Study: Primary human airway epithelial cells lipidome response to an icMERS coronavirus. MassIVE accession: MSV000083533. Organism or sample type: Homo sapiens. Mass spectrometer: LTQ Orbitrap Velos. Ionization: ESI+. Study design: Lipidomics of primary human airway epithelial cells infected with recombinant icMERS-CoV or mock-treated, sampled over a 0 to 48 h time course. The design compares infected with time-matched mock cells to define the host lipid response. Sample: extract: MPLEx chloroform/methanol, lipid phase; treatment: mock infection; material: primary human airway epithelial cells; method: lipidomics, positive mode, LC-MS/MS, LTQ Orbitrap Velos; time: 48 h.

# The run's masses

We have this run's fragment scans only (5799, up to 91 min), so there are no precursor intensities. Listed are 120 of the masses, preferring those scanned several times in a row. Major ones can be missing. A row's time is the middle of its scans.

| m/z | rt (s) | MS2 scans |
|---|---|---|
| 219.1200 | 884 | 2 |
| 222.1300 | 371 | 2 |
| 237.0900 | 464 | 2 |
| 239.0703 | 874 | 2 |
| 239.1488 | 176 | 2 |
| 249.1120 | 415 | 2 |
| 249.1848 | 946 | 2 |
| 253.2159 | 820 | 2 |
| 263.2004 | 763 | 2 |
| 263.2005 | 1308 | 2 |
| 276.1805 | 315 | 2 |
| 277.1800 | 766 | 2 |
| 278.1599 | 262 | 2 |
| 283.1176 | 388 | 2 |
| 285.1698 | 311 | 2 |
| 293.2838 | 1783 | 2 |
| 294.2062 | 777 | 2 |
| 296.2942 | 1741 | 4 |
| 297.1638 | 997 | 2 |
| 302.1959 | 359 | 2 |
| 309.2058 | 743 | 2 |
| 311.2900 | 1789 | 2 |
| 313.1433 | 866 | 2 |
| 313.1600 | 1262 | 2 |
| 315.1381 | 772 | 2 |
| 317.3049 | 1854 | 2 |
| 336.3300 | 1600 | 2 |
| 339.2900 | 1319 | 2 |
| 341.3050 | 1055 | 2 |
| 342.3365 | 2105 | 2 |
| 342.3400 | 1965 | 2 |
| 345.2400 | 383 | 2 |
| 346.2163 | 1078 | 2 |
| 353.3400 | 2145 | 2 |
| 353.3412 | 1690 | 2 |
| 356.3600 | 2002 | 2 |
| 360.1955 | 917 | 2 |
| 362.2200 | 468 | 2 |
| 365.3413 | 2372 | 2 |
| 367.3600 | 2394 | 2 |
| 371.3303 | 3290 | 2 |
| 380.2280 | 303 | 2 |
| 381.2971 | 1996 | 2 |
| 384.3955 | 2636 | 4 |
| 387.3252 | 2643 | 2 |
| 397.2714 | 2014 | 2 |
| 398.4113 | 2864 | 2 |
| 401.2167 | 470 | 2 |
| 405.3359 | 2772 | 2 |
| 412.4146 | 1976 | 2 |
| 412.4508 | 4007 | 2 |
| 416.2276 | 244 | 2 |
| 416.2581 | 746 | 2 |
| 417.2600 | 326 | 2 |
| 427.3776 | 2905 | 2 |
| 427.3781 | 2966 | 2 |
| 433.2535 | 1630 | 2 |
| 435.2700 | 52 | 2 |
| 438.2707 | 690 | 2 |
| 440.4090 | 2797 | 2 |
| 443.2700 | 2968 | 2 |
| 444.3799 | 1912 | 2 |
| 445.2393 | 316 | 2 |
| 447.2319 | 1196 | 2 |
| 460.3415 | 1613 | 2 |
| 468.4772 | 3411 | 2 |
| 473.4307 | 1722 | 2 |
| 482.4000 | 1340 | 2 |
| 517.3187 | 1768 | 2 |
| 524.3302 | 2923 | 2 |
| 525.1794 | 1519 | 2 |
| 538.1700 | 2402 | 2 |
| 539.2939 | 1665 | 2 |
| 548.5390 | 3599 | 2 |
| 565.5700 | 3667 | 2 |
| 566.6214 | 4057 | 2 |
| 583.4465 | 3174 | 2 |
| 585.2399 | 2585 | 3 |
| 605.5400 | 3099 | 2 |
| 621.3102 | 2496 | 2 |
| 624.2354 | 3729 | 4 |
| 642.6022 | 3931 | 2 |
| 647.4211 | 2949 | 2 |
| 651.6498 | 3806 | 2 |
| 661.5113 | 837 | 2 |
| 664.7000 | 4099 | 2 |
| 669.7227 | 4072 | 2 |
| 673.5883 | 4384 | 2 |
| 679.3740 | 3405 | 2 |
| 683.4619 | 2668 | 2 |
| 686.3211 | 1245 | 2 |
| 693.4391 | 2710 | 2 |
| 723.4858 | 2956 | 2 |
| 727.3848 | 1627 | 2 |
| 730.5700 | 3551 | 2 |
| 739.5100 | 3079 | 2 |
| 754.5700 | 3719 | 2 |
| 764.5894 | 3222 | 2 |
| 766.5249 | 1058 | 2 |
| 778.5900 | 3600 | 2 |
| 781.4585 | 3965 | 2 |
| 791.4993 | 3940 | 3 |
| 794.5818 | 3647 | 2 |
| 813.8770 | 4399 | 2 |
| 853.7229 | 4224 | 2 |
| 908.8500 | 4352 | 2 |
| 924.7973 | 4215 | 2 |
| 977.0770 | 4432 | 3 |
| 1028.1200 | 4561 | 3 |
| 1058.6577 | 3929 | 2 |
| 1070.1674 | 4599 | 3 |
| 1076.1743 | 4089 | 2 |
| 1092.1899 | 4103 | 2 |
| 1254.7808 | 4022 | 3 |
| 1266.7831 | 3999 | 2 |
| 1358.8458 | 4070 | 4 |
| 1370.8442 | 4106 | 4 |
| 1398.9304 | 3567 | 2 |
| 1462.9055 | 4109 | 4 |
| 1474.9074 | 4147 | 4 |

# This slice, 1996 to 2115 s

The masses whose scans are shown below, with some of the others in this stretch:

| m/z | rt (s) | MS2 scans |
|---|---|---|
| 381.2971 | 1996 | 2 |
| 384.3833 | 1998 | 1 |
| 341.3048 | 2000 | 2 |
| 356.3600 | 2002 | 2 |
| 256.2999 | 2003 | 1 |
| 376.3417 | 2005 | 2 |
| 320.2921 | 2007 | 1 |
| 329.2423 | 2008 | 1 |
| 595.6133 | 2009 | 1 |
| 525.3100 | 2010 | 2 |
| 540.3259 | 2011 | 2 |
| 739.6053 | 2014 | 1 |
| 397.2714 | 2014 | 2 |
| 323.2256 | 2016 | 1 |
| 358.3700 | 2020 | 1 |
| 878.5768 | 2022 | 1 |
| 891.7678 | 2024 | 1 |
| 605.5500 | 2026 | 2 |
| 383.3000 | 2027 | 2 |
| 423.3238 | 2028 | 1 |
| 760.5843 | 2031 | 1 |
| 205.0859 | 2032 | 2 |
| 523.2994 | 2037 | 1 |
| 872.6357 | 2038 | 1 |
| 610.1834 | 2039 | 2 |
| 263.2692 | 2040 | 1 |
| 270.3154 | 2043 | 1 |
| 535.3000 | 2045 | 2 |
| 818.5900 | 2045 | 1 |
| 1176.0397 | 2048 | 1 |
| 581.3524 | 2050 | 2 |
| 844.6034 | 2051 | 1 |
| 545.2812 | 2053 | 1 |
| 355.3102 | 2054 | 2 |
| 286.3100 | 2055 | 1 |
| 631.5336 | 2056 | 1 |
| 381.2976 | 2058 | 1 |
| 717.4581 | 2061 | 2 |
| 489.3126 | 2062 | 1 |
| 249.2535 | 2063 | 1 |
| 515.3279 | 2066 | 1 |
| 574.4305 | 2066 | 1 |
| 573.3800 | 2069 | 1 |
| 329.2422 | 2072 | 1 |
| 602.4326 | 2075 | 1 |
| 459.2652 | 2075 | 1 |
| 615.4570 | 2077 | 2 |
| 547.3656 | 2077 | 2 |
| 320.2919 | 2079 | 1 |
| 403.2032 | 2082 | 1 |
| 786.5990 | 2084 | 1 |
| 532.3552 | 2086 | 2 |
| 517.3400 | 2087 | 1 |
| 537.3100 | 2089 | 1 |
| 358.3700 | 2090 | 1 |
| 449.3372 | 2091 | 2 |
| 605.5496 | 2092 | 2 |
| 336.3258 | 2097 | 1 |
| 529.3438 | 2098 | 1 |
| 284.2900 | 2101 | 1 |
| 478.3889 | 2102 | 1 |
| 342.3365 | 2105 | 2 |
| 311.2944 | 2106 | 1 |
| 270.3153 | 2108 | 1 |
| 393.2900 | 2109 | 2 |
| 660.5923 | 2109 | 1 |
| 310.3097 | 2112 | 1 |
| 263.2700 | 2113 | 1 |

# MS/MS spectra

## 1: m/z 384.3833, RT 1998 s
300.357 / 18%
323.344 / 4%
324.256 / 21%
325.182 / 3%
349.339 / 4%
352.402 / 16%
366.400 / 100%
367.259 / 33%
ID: Best ion formula, uncertain: C24H50NO2+. Much of the strong signal is not assigned to this ion.

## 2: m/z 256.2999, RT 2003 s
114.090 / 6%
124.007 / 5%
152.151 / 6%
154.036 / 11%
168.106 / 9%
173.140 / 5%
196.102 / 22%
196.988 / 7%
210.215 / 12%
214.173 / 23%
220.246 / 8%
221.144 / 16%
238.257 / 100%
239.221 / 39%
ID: Best ion formula, uncertain: C17H38N+. Much of the strong signal is not assigned to this ion.

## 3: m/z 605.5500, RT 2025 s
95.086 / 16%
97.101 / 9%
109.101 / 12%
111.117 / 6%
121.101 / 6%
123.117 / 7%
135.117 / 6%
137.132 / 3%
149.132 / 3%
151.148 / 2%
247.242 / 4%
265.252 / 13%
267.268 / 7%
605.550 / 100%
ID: Likely formula C39H74O5 ([M+H-H2O]+, ion C39H73O4+). Estimated probability 0.95.
Peak formulas, by exact mass: 95.086 C7H11+; 97.101 C7H13+; 109.101 C8H13+; 111.117 C8H15+; 121.101 C9H13+; 123.117 C9H15+; 135.117 C10H15+; 137.132 C10H17+; 149.132 C11H17+; 151.148 C11H19+; 247.242 C18H31+; 265.252 C18H33O+; 267.268 C18H35O+; 605.550 C39H73O4+ (precursor)

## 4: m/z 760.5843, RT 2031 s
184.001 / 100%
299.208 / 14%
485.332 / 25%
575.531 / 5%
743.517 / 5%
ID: A weak lead: PC 34:1, C42H82NO8P, [M+H]+. Estimated probability 0.69.
Peak formulas, by exact mass: 184.001 C3H7NO6P+

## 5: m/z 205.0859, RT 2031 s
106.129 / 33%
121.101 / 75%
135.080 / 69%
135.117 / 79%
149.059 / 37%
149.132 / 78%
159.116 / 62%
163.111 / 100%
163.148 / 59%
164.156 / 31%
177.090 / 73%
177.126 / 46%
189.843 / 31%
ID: Best ion formula, uncertain: C12H13O3+. This spectrum alone may not be enough to confirm it.

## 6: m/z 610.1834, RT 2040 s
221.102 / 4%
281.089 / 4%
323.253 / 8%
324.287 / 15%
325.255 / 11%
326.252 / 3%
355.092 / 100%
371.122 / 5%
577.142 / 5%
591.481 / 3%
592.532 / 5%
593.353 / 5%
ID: Reads as siloxane background ion. A better scan would help confirm this. Estimated probability 0.93.

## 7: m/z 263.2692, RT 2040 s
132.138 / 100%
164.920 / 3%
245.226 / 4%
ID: Best ion formula, uncertain: C14H35N2O2+. Estimated probability 0.74.
Peak formulas, by exact mass: 132.138 C7H18NO+

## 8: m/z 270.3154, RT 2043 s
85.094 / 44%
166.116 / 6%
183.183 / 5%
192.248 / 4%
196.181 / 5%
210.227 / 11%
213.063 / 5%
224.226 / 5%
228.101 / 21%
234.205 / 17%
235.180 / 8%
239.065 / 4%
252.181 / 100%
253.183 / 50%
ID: Best ion formula, uncertain: C18H40N+. Much of the strong signal is not assigned to this ion.

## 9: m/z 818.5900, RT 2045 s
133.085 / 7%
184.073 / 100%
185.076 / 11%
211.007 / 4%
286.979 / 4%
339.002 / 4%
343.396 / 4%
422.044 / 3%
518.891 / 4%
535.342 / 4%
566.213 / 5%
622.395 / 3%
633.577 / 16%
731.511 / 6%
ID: Likely formula C44H84NO10P ([M+H]+, ion C44H85NO10P+). Estimated probability 0.77. Class: Glycerophospholipids.
Peak formulas, by exact mass: 184.073 C5H15NO4P+; 633.577 C41H77O4+

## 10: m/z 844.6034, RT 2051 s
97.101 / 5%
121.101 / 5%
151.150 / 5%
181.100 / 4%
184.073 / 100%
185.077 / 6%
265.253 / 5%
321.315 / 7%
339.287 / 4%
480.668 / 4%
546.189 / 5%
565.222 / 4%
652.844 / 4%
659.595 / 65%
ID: Level 3: PS 40:2 | C46H86NO10P | [M+H]+.
Peak formulas, by exact mass: 97.101 C7H13+; 121.101 C9H13+; 181.100 C14H13+; 265.253 C18H33O+; 321.315 C22H41O+; 659.595 C43H79O4+

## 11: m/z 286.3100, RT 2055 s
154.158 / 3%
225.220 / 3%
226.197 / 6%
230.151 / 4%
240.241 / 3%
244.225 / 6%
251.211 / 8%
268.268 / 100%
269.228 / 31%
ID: Best ion formula, uncertain: C18H40NO+.

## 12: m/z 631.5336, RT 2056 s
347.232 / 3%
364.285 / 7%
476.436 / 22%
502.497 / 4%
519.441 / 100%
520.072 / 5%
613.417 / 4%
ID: Reads as inorganic or metal-containing ion. A better scan would help confirm this. Estimated probability 0.78.

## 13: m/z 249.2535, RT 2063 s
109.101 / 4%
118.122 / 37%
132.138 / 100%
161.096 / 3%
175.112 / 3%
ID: Low-mass fragments fit 132.138 C7H18NO+, 118.122 C6H16NO+.

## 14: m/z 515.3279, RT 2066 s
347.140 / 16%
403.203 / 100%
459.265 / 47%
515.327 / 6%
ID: Likely formula C31H47O4P ([M+H]+, ion C31H48O4P+). Estimated probability 0.85.
Peak formulas, by exact mass: 347.140 C19H24O4P+; 403.203 C23H32O4P+; 459.265 C27H40O4P+ loss of C4H8; 515.327 C31H48O4P+ (precursor)

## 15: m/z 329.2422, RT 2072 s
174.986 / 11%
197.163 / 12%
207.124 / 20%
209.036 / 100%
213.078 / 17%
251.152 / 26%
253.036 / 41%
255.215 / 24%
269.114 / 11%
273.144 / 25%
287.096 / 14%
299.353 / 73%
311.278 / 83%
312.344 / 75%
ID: Unassigned.

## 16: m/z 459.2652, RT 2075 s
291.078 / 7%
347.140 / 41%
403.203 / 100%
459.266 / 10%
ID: Best ion formula, uncertain: C27H40O4P+. Estimated probability 0.54.
Peak formulas, by exact mass: 291.078 C15H16O4P+; 347.140 C19H24O4P+; 403.203 C23H32O4P+ loss of C4H8; 459.266 C27H40O4P+ (precursor)

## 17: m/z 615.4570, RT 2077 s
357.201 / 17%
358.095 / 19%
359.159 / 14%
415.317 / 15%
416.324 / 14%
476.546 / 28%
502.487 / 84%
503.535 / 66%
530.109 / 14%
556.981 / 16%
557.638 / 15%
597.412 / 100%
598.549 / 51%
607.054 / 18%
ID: Best ion formula, uncertain: C33H63N2O8+. A better scan would help confirm this. Much of the strong signal is not assigned to this ion.

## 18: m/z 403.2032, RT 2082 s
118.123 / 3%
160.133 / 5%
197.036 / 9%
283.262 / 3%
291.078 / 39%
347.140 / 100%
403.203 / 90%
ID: Best ion formula, uncertain: C23H32O4P+. Estimated probability 0.60.
Structure candidates for C23H31O4P [M+H]+, most likely first: Cc1cc2c(c(C(C)(C)C)c1)OP(=O)(O)Oc1c(cc(C)cc1C(C)(C)C)C2: 29%; other: 71%
Peak formulas, by exact mass: 197.036 C9H10O3P+; 291.078 C15H16O4P+; 347.140 C19H24O4P+ loss of C4H8; 403.203 C23H32O4P+ (precursor)

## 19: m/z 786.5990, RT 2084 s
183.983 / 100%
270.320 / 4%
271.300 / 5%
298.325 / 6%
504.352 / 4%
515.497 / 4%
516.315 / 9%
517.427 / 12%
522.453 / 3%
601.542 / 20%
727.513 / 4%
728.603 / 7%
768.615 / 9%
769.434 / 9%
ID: Best ion formula, uncertain: C44H85NO8P+. Much of the strong signal is not assigned to this ion.

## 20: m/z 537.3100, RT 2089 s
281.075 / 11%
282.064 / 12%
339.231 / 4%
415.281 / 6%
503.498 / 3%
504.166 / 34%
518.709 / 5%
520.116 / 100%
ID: Reads as siloxane background ion. A better scan would help confirm this. Estimated probability 0.93.

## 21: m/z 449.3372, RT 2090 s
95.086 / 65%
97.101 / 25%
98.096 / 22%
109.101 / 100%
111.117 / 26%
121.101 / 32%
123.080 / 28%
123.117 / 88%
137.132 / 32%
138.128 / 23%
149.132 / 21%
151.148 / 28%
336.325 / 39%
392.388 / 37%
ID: Formula candidates: C26H45N2O4+ 0.63. The first would be C26H44N2O4 as [M+H]+. Under C26H45N2O4+: assigned ions: 336.325 C22H42NO+, 151.148 C11H19+, 149.132 C11H17+, 138.128 C9H16N+, 137.132 C10H17+, 123.117 C9H15+, 123.080 C8H11O+, 121.101 C9H13+, 111.117 C8H15+, 109.101 C8H13+, 98.096 C6H12N+, 97.101 C7H13+, 95.086 C7H11+.

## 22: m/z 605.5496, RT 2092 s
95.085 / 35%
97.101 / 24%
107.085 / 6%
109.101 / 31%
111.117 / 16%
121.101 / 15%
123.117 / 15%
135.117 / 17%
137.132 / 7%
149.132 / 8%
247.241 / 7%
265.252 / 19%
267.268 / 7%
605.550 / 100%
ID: Likely formula C39H74O5 ([M+H-H2O]+, ion C39H73O4+). Estimated probability 0.94.
Peak formulas, by exact mass: 95.085 C7H11+; 97.101 C7H13+; 107.085 C8H11+; 109.101 C8H13+; 111.117 C8H15+; 121.101 C9H13+; 123.117 C9H15+; 135.117 C10H15+; 137.132 C10H17+; 149.132 C11H17+; 247.241 C18H31+; 265.252 C18H33O+; 267.268 C18H35O+; 605.550 C39H73O4+ (precursor)

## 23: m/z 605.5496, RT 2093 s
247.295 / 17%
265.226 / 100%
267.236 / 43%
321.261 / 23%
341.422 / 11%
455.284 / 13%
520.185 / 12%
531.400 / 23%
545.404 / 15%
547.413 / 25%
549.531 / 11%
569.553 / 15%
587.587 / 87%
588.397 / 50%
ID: Composition C39H73O4+; not identified further. A better scan would help confirm this. Much of the strong signal is not assigned to this ion.

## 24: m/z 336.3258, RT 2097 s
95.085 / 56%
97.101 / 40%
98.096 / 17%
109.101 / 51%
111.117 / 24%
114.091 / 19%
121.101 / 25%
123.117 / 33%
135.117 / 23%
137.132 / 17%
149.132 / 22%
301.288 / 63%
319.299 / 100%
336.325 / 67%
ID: A weak lead: FA 22:2 amide, C22H41NO, [M+H]+. Estimated probability 0.80.
Peak formulas, by exact mass: 95.085 C7H11+; 97.101 C7H13+; 98.096 C6H12N+; 109.101 C8H13+; 111.117 C8H15+; 114.091 C6H12NO+; 121.101 C9H13+; 123.117 C9H15+; 135.117 C10H15+; 137.132 C10H17+; 149.132 C11H17+; 301.288 C22H37+ loss of H2O + NH3; 319.299 C22H39O+ loss of NH3; 336.325 C22H42NO+ (precursor)

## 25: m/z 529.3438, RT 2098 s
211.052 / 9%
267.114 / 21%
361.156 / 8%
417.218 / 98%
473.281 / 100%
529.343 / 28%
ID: Losses from the precursor: C4H8 to 473.281. Formula candidates: C32H50O4P+ 0.35.

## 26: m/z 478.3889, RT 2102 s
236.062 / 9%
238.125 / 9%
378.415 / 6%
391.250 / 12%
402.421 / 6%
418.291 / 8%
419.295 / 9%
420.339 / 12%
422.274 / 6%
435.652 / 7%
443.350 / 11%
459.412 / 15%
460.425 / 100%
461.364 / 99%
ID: Best ion formula, uncertain: C29H52NO4+.

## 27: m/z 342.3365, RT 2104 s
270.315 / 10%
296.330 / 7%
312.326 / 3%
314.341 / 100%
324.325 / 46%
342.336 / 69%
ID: Likely formula C21H43NO2 ([M+H]+, ion C21H44NO2+). Estimated probability 0.89.
Peak formulas, by exact mass: 270.315 C18H40N+ loss of C3H4O2; 296.330 C20H42N+ loss of CH2O2; 314.341 C20H44NO+ loss of CO; 324.325 C21H42NO+ loss of H2O; 342.336 C21H44NO2+ (precursor)

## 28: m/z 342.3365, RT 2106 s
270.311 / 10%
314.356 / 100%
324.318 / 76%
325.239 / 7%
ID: Composition C21H44NO2+; not identified further. A better scan would help confirm this. Much of the strong signal is not assigned to this ion.

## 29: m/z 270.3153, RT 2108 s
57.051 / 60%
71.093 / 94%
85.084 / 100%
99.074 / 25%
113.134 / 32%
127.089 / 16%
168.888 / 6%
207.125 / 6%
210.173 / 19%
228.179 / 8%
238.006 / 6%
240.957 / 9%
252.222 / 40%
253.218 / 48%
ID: Best ion formula, uncertain: C18H40N+. Much of the strong signal is not assigned to this ion.

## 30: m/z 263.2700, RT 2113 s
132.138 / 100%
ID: Best ion formula, uncertain: C14H35N2O2+. Estimated probability 0.74.
Peak formulas, by exact mass: 132.138 C7H18NO+

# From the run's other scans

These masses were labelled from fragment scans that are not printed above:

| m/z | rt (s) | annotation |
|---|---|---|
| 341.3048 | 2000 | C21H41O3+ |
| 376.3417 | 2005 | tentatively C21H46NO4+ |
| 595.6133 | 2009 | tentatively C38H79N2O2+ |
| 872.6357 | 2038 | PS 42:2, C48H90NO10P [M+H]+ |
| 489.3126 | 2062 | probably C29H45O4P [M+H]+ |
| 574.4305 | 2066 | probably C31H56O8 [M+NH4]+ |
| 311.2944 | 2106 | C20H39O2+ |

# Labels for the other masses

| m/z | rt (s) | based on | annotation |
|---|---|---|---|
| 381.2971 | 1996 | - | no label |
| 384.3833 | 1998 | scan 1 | tentatively C24H50NO2+ (the spectrum may be mixed) |
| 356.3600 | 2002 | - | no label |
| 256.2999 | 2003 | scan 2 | tentatively C17H38N+ (the spectrum may be mixed) |
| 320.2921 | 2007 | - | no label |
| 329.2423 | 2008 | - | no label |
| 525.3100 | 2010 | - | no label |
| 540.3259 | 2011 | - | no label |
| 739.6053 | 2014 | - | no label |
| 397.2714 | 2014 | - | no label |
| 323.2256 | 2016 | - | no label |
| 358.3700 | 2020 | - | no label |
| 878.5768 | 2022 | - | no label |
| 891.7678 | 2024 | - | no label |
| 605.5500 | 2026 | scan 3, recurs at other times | probably C39H74O5 [M+H-H2O]+ (perhaps background, or a peak's tail) |
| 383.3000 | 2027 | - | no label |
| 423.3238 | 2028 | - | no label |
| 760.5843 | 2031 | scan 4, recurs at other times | tentatively PC 34:1, C42H82NO8P [M+H]+ (perhaps background, or a peak's tail) |
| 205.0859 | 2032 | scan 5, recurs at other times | tentatively C12H13O3+ (perhaps background, or a peak's tail) |
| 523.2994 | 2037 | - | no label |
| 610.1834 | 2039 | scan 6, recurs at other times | probably a siloxane background ion (perhaps background, or a peak's tail) |
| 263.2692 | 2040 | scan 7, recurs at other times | tentatively C14H35N2O2+ (perhaps background, or a peak's tail) |
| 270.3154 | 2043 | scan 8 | tentatively C18H40N+ (the spectrum may be mixed) |
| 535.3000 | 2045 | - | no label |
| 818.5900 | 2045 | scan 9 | probably C44H84NO10P [M+H]+ |
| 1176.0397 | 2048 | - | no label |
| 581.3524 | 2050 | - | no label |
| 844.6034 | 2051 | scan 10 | PS 40:2, C46H86NO10P [M+H]+ |
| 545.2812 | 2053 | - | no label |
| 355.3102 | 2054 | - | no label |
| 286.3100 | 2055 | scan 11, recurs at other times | tentatively C18H40NO+ (perhaps background, or a peak's tail) |
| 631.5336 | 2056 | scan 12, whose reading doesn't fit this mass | no label |
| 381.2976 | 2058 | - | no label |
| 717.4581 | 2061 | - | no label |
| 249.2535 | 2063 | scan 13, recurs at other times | no label (perhaps background, or a peak's tail) |
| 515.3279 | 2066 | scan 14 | probably C31H47O4P [M+H]+ |
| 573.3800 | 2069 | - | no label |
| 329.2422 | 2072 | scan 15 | no label |
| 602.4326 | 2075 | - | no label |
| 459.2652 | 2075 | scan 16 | tentatively C27H40O4P+ |
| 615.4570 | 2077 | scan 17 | tentatively C33H63N2O8+ (the spectrum may be mixed) |
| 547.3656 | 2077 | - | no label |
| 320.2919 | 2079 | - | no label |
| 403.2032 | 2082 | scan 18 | tentatively C23H32O4P+ |
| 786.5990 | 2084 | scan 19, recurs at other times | tentatively C44H85NO8P+ (the spectrum may be mixed) (perhaps background, or a peak's tail) |
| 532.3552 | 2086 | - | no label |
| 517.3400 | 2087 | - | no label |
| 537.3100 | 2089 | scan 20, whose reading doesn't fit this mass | no label |
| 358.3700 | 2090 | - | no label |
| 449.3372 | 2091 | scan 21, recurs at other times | no label (perhaps background, or a peak's tail) |
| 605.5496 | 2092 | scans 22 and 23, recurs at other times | probably C39H74O5 [M+H-H2O]+ (perhaps background, or a peak's tail) |
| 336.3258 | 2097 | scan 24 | tentatively FA 22:2 amide, C22H41NO [M+H]+, usually a lab contaminant |
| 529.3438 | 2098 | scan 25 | no label |
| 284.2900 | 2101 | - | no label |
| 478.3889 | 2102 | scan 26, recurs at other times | tentatively C29H52NO4+ (perhaps background, or a peak's tail) |
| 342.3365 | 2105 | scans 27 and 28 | probably C21H43NO2 [M+H]+ |
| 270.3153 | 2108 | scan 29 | tentatively C18H40N+ (the spectrum may be mixed) |
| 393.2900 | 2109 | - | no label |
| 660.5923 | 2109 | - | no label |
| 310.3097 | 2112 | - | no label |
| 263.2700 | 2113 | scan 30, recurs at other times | tentatively C14H35N2O2+ (perhaps background, or a peak's tail) |